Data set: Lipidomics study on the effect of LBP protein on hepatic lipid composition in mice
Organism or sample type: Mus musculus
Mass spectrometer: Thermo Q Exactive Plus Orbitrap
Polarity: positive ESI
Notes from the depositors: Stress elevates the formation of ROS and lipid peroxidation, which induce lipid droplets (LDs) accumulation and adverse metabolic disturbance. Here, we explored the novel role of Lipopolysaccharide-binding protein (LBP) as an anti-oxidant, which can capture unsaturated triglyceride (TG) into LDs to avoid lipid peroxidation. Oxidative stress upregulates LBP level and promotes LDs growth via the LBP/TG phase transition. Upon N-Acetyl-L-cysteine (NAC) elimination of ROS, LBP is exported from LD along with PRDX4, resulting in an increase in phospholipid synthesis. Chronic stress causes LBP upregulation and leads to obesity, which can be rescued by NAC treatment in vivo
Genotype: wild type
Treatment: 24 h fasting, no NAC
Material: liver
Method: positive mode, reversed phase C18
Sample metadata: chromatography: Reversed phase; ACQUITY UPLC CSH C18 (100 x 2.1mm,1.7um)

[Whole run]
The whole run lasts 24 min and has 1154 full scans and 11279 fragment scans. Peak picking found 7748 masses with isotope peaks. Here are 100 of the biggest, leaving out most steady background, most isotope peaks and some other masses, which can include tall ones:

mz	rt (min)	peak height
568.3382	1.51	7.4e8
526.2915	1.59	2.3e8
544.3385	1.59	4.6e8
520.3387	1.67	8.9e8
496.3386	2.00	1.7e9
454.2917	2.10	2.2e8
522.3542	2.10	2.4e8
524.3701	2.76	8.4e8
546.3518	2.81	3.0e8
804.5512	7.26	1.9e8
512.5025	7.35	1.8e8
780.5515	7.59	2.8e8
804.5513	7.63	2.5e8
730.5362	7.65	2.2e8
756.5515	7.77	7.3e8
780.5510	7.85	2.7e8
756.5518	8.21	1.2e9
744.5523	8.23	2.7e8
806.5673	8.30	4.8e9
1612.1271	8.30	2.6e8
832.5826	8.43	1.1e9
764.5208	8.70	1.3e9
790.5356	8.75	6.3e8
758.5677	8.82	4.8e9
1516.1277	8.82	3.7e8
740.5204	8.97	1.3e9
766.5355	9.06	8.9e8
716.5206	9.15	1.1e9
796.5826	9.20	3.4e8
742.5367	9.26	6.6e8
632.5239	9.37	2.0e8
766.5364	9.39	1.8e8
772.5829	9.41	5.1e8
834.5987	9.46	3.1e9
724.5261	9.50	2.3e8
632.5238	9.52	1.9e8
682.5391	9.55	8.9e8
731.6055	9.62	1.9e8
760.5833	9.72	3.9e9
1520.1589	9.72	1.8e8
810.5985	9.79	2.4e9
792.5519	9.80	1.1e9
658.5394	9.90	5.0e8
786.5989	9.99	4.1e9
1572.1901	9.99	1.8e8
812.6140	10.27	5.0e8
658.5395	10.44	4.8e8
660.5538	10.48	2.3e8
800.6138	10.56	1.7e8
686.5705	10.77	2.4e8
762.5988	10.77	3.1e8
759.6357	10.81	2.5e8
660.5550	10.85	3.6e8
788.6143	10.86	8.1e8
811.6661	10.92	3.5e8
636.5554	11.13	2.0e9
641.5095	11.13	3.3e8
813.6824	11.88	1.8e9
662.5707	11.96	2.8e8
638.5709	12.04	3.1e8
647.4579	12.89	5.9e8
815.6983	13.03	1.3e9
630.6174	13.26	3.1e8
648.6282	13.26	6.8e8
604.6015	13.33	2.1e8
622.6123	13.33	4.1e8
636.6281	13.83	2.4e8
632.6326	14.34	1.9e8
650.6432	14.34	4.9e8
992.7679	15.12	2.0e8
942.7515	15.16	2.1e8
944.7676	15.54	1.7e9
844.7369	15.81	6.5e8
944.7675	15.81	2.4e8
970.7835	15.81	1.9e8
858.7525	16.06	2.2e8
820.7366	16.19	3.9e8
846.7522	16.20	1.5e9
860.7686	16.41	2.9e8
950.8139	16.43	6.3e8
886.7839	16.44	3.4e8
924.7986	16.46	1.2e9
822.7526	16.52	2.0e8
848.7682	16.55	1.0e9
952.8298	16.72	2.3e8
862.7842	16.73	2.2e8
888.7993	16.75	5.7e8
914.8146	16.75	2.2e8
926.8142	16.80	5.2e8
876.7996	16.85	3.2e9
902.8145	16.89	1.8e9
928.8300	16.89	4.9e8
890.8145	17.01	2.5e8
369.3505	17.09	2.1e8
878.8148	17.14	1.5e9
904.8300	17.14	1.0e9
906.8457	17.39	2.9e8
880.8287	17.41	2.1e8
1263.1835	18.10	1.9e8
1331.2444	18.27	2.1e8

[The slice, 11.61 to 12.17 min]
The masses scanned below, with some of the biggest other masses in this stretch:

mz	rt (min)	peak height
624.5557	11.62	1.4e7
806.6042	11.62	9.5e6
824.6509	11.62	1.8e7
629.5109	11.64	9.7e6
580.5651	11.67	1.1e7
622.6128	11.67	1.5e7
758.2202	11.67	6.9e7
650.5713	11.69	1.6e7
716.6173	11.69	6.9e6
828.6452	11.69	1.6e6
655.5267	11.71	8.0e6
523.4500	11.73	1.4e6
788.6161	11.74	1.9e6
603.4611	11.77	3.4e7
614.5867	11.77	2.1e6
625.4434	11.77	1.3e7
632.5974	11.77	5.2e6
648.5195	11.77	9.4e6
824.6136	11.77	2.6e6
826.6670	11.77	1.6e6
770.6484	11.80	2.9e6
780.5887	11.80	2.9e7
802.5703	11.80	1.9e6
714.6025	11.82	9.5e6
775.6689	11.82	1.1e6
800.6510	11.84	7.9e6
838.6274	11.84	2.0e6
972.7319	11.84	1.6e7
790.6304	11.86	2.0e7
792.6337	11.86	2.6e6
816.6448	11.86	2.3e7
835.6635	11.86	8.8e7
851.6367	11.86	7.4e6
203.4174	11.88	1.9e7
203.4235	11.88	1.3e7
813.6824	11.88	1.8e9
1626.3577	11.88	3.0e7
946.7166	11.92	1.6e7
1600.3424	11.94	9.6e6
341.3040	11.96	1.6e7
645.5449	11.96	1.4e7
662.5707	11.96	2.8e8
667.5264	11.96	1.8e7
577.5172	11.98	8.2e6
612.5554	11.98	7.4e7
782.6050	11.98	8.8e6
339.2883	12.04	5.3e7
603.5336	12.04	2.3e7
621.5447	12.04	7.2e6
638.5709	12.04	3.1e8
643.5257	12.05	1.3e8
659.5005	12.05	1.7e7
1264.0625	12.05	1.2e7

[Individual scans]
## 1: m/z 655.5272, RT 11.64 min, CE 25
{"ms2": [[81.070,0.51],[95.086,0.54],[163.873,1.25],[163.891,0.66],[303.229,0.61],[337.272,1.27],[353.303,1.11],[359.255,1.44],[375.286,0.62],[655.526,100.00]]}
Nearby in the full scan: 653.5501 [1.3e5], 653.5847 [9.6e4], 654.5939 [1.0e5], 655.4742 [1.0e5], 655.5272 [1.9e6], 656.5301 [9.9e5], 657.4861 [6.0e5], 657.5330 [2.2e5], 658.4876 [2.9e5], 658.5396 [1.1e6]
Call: Best ion formula, uncertain: C40H72NaO5+.
Assigned peaks:
m/z 655.526 precursor
m/z 359.255 C21H36NaO3+
m/z 353.303 C20H42NaO3+
m/z 337.272 C19H38NaO3+
m/z 303.229 C18H32NaO2+
m/z 95.086 C7H11+
m/z 81.070 C6H9+

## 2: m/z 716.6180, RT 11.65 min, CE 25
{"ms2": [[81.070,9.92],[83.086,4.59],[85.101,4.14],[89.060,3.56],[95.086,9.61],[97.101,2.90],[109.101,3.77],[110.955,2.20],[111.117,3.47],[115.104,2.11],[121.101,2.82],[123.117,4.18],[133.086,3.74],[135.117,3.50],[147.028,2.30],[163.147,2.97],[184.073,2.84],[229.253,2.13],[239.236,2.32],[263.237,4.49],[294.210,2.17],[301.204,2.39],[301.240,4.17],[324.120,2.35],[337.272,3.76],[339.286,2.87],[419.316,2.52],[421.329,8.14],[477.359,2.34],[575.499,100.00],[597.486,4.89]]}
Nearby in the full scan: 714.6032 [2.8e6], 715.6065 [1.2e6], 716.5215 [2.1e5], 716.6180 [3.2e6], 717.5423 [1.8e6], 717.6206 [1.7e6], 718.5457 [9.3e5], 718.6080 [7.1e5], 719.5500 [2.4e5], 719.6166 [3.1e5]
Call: Low-mass fragments fit 95.086 C7H11+, 81.070 C6H9+.

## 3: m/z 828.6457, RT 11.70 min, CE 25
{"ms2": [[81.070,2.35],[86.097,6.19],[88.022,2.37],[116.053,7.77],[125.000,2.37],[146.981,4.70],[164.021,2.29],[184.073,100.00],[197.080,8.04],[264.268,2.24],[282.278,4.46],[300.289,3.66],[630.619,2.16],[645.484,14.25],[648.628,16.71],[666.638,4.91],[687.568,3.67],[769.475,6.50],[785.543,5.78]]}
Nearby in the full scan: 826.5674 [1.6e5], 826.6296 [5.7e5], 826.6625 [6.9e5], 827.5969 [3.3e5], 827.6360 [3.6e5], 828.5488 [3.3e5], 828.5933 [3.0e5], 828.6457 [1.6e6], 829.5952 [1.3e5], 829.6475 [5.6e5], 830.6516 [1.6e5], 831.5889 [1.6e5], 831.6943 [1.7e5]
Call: Best ion formula, uncertain: C47H91NO8P+.
Assigned peaks:
m/z 666.638 C42H84NO4+ loss of C5H7O4P
m/z 648.628 C42H82NO3+ loss of C5H9O5P
m/z 645.484 C36H70O7P+ loss of C11H21NO
m/z 197.080 C10H13O4+
m/z 184.073 C5H15NO4P+
m/z 86.097 C5H12N+

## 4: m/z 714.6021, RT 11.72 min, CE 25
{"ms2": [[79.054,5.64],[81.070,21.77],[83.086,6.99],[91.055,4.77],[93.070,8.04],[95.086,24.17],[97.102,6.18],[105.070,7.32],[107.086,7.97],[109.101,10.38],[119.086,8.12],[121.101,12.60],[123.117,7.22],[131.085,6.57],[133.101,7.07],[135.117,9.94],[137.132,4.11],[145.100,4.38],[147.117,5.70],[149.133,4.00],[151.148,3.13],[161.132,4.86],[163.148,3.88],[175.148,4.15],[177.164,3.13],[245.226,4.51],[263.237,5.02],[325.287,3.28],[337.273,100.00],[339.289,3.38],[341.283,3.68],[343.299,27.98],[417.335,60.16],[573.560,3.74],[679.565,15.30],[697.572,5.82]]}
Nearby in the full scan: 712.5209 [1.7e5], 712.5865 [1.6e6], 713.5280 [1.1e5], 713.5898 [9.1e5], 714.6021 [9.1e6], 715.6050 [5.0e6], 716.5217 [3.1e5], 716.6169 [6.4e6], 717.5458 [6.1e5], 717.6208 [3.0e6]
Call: Lipid: DG 18:2_24:4 (C45H76O5, [M+NH4]+).
Assigned peaks:
m/z 679.565 C45H75O4+ loss of H2O + NH3
m/z 417.335 C27H45O3+
m/z 343.299 C24H39O+
m/z 263.237 C18H31O+
m/z 245.226 C18H29+
m/z 175.148 C13H19+
m/z 161.132 C12H17+
m/z 147.117 C11H15+
m/z 145.100 C11H13+
m/z 137.132 C10H17+
m/z 135.117 C10H15+
m/z 133.101 C10H13+
m/z 131.085 C10H11+
m/z 123.117 C9H15+
m/z 121.101 C9H13+
m/z 119.086 C9H11+
m/z 109.101 C8H13+
m/z 107.086 C8H11+
m/z 105.070 C8H9+
m/z 97.102 C7H13+
m/z 95.086 C7H11+
m/z 93.070 C7H9+
m/z 91.055 C7H7+
m/z 83.086 C6H11+
m/z 81.070 C6H9+
m/z 79.054 C6H7+

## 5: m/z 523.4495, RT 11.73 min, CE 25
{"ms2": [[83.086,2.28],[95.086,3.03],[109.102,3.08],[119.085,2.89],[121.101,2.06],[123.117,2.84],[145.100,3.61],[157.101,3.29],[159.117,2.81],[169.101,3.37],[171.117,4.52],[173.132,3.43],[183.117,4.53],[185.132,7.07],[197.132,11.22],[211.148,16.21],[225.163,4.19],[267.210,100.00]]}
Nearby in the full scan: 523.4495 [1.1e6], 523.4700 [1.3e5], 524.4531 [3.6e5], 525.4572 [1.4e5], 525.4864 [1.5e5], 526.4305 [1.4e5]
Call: Ion formula C36H59O2+; adduct and structure open.
Assigned peaks:
m/z 267.210 C20H27+
m/z 225.163 C17H21+
m/z 211.148 C16H19+
m/z 197.132 C15H17+
m/z 185.132 C14H17+
m/z 183.117 C14H15+
m/z 171.117 C13H15+

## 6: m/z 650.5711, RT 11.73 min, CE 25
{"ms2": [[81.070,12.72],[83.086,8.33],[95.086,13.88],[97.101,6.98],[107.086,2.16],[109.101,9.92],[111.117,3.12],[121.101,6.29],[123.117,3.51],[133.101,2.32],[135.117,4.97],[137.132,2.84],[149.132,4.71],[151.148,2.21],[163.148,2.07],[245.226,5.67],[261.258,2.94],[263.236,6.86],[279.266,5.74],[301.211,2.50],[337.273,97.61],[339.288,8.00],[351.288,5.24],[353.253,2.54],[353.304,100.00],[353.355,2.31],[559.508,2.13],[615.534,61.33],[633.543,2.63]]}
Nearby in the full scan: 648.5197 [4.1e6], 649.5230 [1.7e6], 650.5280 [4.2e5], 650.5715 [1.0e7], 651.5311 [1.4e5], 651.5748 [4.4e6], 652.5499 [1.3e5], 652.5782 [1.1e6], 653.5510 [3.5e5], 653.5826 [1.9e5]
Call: [M+NH4]+ of DG 18:2_19:1, C40H72O5 (rule-based lipid annotation).
Assigned peaks:
m/z 615.534 C40H71O4+ loss of H2O + NH3
m/z 353.304 C22H41O3+
m/z 351.288 C22H39O3+
m/z 337.273 C21H37O3+
m/z 245.226 C18H29+
m/z 149.132 C11H17+
m/z 135.117 C10H15+
m/z 121.101 C9H13+
m/z 109.101 C8H13+
m/z 97.101 C7H13+
m/z 95.086 C7H11+
m/z 83.086 C6H11+
m/z 81.070 C6H9+

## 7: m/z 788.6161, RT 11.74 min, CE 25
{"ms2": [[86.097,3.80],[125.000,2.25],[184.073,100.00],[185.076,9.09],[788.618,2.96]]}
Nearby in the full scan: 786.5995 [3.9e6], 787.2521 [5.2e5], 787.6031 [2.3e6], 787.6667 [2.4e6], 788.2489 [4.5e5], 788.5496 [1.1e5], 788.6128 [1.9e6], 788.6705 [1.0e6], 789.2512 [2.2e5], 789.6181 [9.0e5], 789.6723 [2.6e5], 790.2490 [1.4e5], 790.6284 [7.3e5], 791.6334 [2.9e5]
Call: [M+H]+ of PC 36:1, C44H86NO8P (rule-based lipid annotation).
Assigned peaks:
m/z 788.618 precursor
m/z 184.073 C5H15NO4P+

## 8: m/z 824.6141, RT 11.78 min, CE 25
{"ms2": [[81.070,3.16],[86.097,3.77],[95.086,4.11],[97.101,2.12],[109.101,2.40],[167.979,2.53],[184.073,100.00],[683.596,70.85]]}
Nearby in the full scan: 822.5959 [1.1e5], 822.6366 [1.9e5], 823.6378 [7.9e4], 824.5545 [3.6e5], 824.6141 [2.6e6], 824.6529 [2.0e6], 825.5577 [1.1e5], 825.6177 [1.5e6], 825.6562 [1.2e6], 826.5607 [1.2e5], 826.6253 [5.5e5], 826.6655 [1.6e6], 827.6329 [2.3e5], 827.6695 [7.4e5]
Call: Ion formula C47H87NO8P+; adduct and structure open. Class: Glycerophospholipids.
Assigned peaks:
m/z 683.596 C45H79O4+ loss of C2H8NO4P
m/z 184.073 C5H15NO4P+
m/z 95.086 C7H11+

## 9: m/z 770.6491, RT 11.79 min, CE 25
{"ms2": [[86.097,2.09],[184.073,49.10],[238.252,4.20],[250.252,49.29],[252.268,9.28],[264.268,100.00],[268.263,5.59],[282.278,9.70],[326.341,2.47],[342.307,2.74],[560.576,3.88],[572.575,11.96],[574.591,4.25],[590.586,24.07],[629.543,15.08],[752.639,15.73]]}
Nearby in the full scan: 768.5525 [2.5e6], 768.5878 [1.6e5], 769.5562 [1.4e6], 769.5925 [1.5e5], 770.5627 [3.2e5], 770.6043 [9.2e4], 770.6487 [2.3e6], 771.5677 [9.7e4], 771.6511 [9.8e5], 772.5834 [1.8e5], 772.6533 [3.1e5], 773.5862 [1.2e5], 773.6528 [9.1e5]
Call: Level 3: HexCer 39:1;O2 | C45H87NO8 | [M+H]+.
Assigned peaks:
m/z 752.639 C45H86NO7+ loss of H2O
m/z 590.586 C39H76NO2+ loss of C6H12O6
m/z 574.591 C39H76NO+ loss of C6H12O7
m/z 264.268 C18H34N+
m/z 252.268 C17H34N+
m/z 250.252 C17H32N+
m/z 238.252 C16H32N+

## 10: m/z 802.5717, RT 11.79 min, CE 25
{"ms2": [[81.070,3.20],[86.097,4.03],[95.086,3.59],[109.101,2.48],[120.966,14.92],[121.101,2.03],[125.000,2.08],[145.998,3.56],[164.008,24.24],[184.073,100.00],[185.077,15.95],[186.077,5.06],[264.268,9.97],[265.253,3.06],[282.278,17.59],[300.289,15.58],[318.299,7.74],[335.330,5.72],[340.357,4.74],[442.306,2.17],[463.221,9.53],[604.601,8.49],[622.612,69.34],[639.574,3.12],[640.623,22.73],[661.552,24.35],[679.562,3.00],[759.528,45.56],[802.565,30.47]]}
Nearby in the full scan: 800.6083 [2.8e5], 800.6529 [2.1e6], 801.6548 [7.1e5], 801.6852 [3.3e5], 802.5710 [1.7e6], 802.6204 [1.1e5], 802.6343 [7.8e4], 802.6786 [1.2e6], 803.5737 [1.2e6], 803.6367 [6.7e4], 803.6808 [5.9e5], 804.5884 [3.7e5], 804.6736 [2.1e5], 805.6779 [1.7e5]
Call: Best ion formula, uncertain: C45H82NNaO7P+. Another ion of the same compound would help confirm this.
Assigned peaks:
m/z 802.565 precursor
m/z 759.528 C43H77NaO7P+ loss of C2H5N
m/z 661.552 C43H74NaO3+ loss of C2H8NO4P
m/z 622.612 C40H80NO3+ loss of C5H2NaO4P
m/z 463.221 C23H37NaO6P+
m/z 340.357 C22H46NO+
m/z 282.278 C18H36NO+
m/z 264.268 C16H35NNa+
m/z 164.008 C2H8NNaO4P+
m/z 86.097 C5H12N+

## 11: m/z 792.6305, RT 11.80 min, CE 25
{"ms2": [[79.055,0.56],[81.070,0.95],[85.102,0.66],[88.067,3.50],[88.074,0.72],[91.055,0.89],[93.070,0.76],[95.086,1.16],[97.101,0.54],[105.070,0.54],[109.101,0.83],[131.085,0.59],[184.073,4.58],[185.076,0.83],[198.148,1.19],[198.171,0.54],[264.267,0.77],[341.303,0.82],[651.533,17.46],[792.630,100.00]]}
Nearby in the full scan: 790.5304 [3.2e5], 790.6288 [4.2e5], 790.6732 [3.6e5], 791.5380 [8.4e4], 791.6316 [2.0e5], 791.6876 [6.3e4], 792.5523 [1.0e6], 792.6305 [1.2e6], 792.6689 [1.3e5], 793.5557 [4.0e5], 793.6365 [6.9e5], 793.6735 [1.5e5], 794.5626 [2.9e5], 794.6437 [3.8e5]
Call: Lipid HexCer 39:1;O2 (C45H87NO8, [M+Na]+); chains and positions are not fixed. Another ion of the same compound would help confirm this.
Assigned peaks:
m/z 792.630 precursor
m/z 651.533 C43H71O4+
m/z 264.267 C16H35NNa+
m/z 198.148 C9H21NNaO2+
m/z 109.101 C8H13+
m/z 95.086 C7H11+
m/z 93.070 C7H9+
m/z 91.055 C7H7+
m/z 81.070 C6H9+

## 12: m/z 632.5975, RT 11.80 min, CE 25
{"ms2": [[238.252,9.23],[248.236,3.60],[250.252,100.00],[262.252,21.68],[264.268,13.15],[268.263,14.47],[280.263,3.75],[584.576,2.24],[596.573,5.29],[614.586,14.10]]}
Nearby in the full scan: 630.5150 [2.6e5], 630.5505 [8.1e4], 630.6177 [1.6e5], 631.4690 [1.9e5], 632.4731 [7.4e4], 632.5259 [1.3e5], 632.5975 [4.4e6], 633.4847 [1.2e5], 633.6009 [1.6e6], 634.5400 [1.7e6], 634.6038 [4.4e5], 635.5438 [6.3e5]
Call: Tentatively the lipid Cer 41:3;O2 (C41H77NO3, [M+H]+).
Assigned peaks:
m/z 614.586 C41H76NO2+ loss of H2O
m/z 268.263 C17H34NO+
m/z 264.268 C18H34N+
m/z 262.252 C18H32N+
m/z 250.252 C17H32N+

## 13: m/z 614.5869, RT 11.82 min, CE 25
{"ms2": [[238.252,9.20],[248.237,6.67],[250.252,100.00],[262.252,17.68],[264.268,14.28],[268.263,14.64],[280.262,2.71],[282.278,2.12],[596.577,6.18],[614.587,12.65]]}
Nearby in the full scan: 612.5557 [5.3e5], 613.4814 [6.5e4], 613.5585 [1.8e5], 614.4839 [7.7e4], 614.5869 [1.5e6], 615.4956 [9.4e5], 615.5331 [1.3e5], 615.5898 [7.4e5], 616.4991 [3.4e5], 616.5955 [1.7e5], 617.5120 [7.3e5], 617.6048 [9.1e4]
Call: Comes out with scan 12, and together they fit one molecule, C41H77NO3, as [M+H]+ there and [M+H-H2O]+ here. So this ion is probably C41H76NO2+.
Assigned peaks:
m/z 614.587 precursor
m/z 596.577 C41H74NO+ loss of H2O
m/z 262.252 C18H32N+
m/z 250.252 C17H32N+
m/z 248.237 C17H30N+
m/z 238.252 C16H32N+

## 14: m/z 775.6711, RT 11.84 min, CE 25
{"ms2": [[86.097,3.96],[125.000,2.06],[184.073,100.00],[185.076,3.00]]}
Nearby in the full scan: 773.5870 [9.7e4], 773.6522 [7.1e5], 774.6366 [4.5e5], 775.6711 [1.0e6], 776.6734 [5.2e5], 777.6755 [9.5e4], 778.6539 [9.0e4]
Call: Likely formula C44H91N2O6P ([M+H]+, ion C44H92N2O6P+). Class: Sphingolipids.
Assigned peaks:
m/z 184.073 C5H15NO4P+

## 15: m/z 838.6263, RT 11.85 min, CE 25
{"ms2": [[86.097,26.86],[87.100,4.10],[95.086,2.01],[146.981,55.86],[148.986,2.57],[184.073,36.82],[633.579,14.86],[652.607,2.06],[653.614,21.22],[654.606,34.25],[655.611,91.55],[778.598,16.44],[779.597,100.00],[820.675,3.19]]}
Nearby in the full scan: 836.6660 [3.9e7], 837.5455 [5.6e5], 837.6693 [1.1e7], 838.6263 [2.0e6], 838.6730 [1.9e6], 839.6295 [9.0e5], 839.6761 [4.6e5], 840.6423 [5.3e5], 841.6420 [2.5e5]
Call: Lipid PC 38:1 (C46H90NO8P, [M+Na]+); chains and positions are not fixed. Another ion of the same compound would help confirm this.
Assigned peaks:
m/z 633.579 C39H78NaO4+
m/z 146.981 C2H5NaO4P+
m/z 86.097 C5H12N+

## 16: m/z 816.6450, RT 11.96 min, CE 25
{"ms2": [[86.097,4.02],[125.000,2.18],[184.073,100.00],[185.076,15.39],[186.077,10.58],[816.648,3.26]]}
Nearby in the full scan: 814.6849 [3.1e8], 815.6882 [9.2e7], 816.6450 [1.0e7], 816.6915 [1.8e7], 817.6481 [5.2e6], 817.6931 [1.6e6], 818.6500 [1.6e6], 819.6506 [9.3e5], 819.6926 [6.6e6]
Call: Comes out with scan 15, and together they fit one molecule, C46H90NO8P, as [M+Na]+ there and [M+H]+ here. So this ion is probably C46H91NO8P+.
Assigned peaks:
m/z 816.648 precursor
m/z 186.077 C8H12NO4+
m/z 184.073 C5H15NO4P+
m/z 86.097 C5H12N+

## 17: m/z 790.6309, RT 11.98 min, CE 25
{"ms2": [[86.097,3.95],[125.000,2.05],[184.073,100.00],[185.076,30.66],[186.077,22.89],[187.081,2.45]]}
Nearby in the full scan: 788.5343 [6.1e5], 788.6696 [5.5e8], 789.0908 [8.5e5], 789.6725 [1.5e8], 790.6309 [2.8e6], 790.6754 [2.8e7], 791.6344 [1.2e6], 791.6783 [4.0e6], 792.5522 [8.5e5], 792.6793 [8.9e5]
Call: Ion formula C44H89NO8P+; adduct and structure open.
Assigned peaks:
m/z 186.077 C8H12NO4+
m/z 184.073 C5H15NO4P+

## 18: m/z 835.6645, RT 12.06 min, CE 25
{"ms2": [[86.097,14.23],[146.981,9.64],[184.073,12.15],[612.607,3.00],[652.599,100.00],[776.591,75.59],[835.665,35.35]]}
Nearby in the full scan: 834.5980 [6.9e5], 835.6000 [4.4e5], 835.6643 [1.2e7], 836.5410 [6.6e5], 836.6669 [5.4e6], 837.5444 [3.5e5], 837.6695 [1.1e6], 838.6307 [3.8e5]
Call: Lipid SM 42:2;O2 (C47H93N2O6P, [M+Na]+); chains and positions are not fixed.
Assigned peaks:
m/z 835.665 precursor
m/z 776.591 C44H84NNaO6P+ loss of C3H9N
m/z 652.599 C42H79NNaO2+ loss of C5H14NO4P
m/z 146.981 C2H5NaO4P+
m/z 86.097 C5H12N+

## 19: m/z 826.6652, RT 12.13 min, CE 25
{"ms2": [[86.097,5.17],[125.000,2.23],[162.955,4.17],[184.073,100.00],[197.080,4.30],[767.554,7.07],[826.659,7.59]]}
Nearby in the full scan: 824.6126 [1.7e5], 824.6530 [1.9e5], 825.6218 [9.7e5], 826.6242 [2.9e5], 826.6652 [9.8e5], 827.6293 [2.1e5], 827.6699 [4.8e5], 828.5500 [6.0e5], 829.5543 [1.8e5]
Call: ether phosphatidylcholine; PC O-40:3; C48H92NO7P; [M+H]+.
Assigned peaks:
m/z 197.080 C10H13O4+
m/z 184.073 C5H15NO4P+
m/z 86.097 C5H12N+

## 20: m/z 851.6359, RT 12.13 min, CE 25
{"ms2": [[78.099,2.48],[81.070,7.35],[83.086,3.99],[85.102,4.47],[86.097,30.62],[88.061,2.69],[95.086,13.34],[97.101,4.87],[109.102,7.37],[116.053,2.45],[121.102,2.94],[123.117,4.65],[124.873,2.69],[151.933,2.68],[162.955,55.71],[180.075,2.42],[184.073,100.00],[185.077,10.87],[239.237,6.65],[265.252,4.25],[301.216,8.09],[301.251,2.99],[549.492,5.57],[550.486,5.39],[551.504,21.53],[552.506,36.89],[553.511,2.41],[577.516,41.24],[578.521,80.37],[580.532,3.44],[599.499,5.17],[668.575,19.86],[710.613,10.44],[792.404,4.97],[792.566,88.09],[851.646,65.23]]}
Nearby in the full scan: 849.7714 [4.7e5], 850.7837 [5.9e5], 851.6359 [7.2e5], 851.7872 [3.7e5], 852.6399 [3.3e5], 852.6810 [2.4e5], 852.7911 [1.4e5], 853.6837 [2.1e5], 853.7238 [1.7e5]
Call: Appears at about the same time as scan 18, and together they fit one molecule, C47H93N2O6P, as [M+Na]+ there and [M+K]+ here. Going by this scan only: Ion formula C49H89NO8P+; adduct and structure open. What was isolated is the M+1 isotope of that ion.

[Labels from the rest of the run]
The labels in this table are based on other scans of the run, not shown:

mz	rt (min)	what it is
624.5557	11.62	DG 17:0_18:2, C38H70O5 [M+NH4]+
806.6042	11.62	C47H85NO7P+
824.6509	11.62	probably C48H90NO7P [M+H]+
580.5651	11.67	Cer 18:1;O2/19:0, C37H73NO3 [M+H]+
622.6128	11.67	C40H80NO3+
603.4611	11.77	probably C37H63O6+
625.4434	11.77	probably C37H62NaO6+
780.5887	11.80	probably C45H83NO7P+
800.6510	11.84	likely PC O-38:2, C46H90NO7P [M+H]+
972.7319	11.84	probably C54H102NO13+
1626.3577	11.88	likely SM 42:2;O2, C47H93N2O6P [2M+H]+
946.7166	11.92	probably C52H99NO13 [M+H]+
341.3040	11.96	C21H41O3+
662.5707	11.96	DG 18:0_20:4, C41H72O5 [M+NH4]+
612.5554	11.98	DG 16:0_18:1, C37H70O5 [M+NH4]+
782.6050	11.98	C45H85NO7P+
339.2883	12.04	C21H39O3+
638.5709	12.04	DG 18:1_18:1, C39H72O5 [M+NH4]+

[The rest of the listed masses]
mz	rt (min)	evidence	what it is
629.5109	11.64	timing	probably [M+Na]+ of the molecule that gives 624.5557 (DG 17:0_18:2)
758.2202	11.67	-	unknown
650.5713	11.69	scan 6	DG 18:2_19:1, C40H72O5 [M+NH4]+
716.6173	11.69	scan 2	unknown
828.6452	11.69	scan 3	tentatively C47H91NO8P+
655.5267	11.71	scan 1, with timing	probably [M+Na]+ of the molecule that gives 650.5713 (DG 18:2_19:1)
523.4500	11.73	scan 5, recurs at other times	C36H59O2+ (perhaps background, or a peak's tail)
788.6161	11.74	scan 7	PC 36:1, C44H86NO8P [M+H]+
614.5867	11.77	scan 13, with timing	probably [M+H-H2O]+ of the molecule that gives 632.5974 (tentatively Cer 41:3;O2)
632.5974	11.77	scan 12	tentatively Cer 41:3;O2, C41H77NO3 [M+H]+
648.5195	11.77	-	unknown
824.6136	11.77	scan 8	C47H87NO8P+
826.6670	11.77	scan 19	PC O-40:3, C48H92NO7P [M+H]+
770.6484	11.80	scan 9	HexCer 39:1;O2, C45H87NO8 [M+H]+
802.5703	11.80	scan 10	tentatively C45H82NNaO7P+
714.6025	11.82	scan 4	DG 18:2_24:4, C45H76O5 [M+NH4]+
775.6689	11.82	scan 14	probably C44H91N2O6P [M+H]+
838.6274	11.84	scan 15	likely PC 38:1, C46H90NO8P [M+Na]+
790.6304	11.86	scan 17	C44H89NO8P+
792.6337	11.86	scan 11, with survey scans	probably an isotope peak of 790.6304, and not the ion that its scan alone suggests
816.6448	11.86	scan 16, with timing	probably [M+H]+ of the molecule that gives 838.6274 (likely PC 38:1)
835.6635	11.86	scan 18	SM 42:2;O2, C47H93N2O6P [M+Na]+
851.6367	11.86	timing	probably [M+K]+ of the molecule that gives 835.6635 (SM 42:2;O2)
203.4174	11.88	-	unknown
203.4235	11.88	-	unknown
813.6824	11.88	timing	probably [M+H]+ of the molecule that gives 835.6635 (SM 42:2;O2)
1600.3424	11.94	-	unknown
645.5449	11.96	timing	probably [M+H]+ of the molecule that gives 662.5707 (DG 18:0_20:4)
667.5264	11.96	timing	probably [M+Na]+ of the molecule that gives 662.5707 (DG 18:0_20:4)
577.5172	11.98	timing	probably [M+H-H2O]+ of the molecule that gives 612.5554 (DG 16:0_18:1)
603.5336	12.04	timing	probably [M+H-H2O]+ of the molecule that gives 638.5709 (DG 18:1_18:1)
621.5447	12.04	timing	probably [M+H]+ of the molecule that gives 638.5709 (DG 18:1_18:1)
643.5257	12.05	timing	probably [M+Na]+ of the molecule that gives 638.5709 (DG 18:1_18:1)
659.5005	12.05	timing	probably [M+K]+ of the molecule that gives 638.5709 (DG 18:1_18:1)
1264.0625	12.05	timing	probably [2M+Na]+ of the molecule that gives 638.5709 (DG 18:1_18:1)

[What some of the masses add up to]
- At 11.62 min, 2 masses probably come from one molecule, DG 17:0_18:2 (C38H70O5): 624.5557 [M+NH4]+ and 629.5109 [M+Na]+.
- At 11.69 min, 2 masses probably come from one molecule, DG 18:2_19:1 (C40H72O5): 650.5713 [M+NH4]+ and 655.5267 [M+Na]+.
- At 11.77 min, 2 masses probably come from one molecule, tentatively Cer 41:3;O2 (C41H77NO3): 632.5974 [M+H]+ and 614.5867 [M+H-H2O]+.
- At 11.84 min, 2 masses probably come from one molecule, likely PC 38:1 (C46H90NO8P): 838.6274 [M+Na]+ and 816.6448 [M+H]+.
- At 11.86 min, 3 masses probably come from one molecule, SM 42:2;O2 (C47H93N2O6P): 835.6635 [M+Na]+, 813.6824 [M+H]+ and 851.6367 [M+K]+.
- At 11.96 min, 3 masses probably come from one molecule, DG 18:0_20:4 (C41H72O5): 662.5707 [M+NH4]+, 645.5449 [M+H]+ and 667.5264 [M+Na]+.
- At 11.98 min, 2 masses probably come from one molecule, DG 16:0_18:1 (C37H70O5): 612.5554 [M+NH4]+ and 577.5172 [M+H-H2O]+.
- At 12.04 min, 6 masses probably come from one molecule, DG 18:1_18:1 (C39H72O5): 638.5709 [M+NH4]+, 621.5447 [M+H]+, 643.5257 [M+Na]+, 659.5005 [M+K]+, 603.5336 [M+H-H2O]+ and 1264.0625 [2M+Na]+.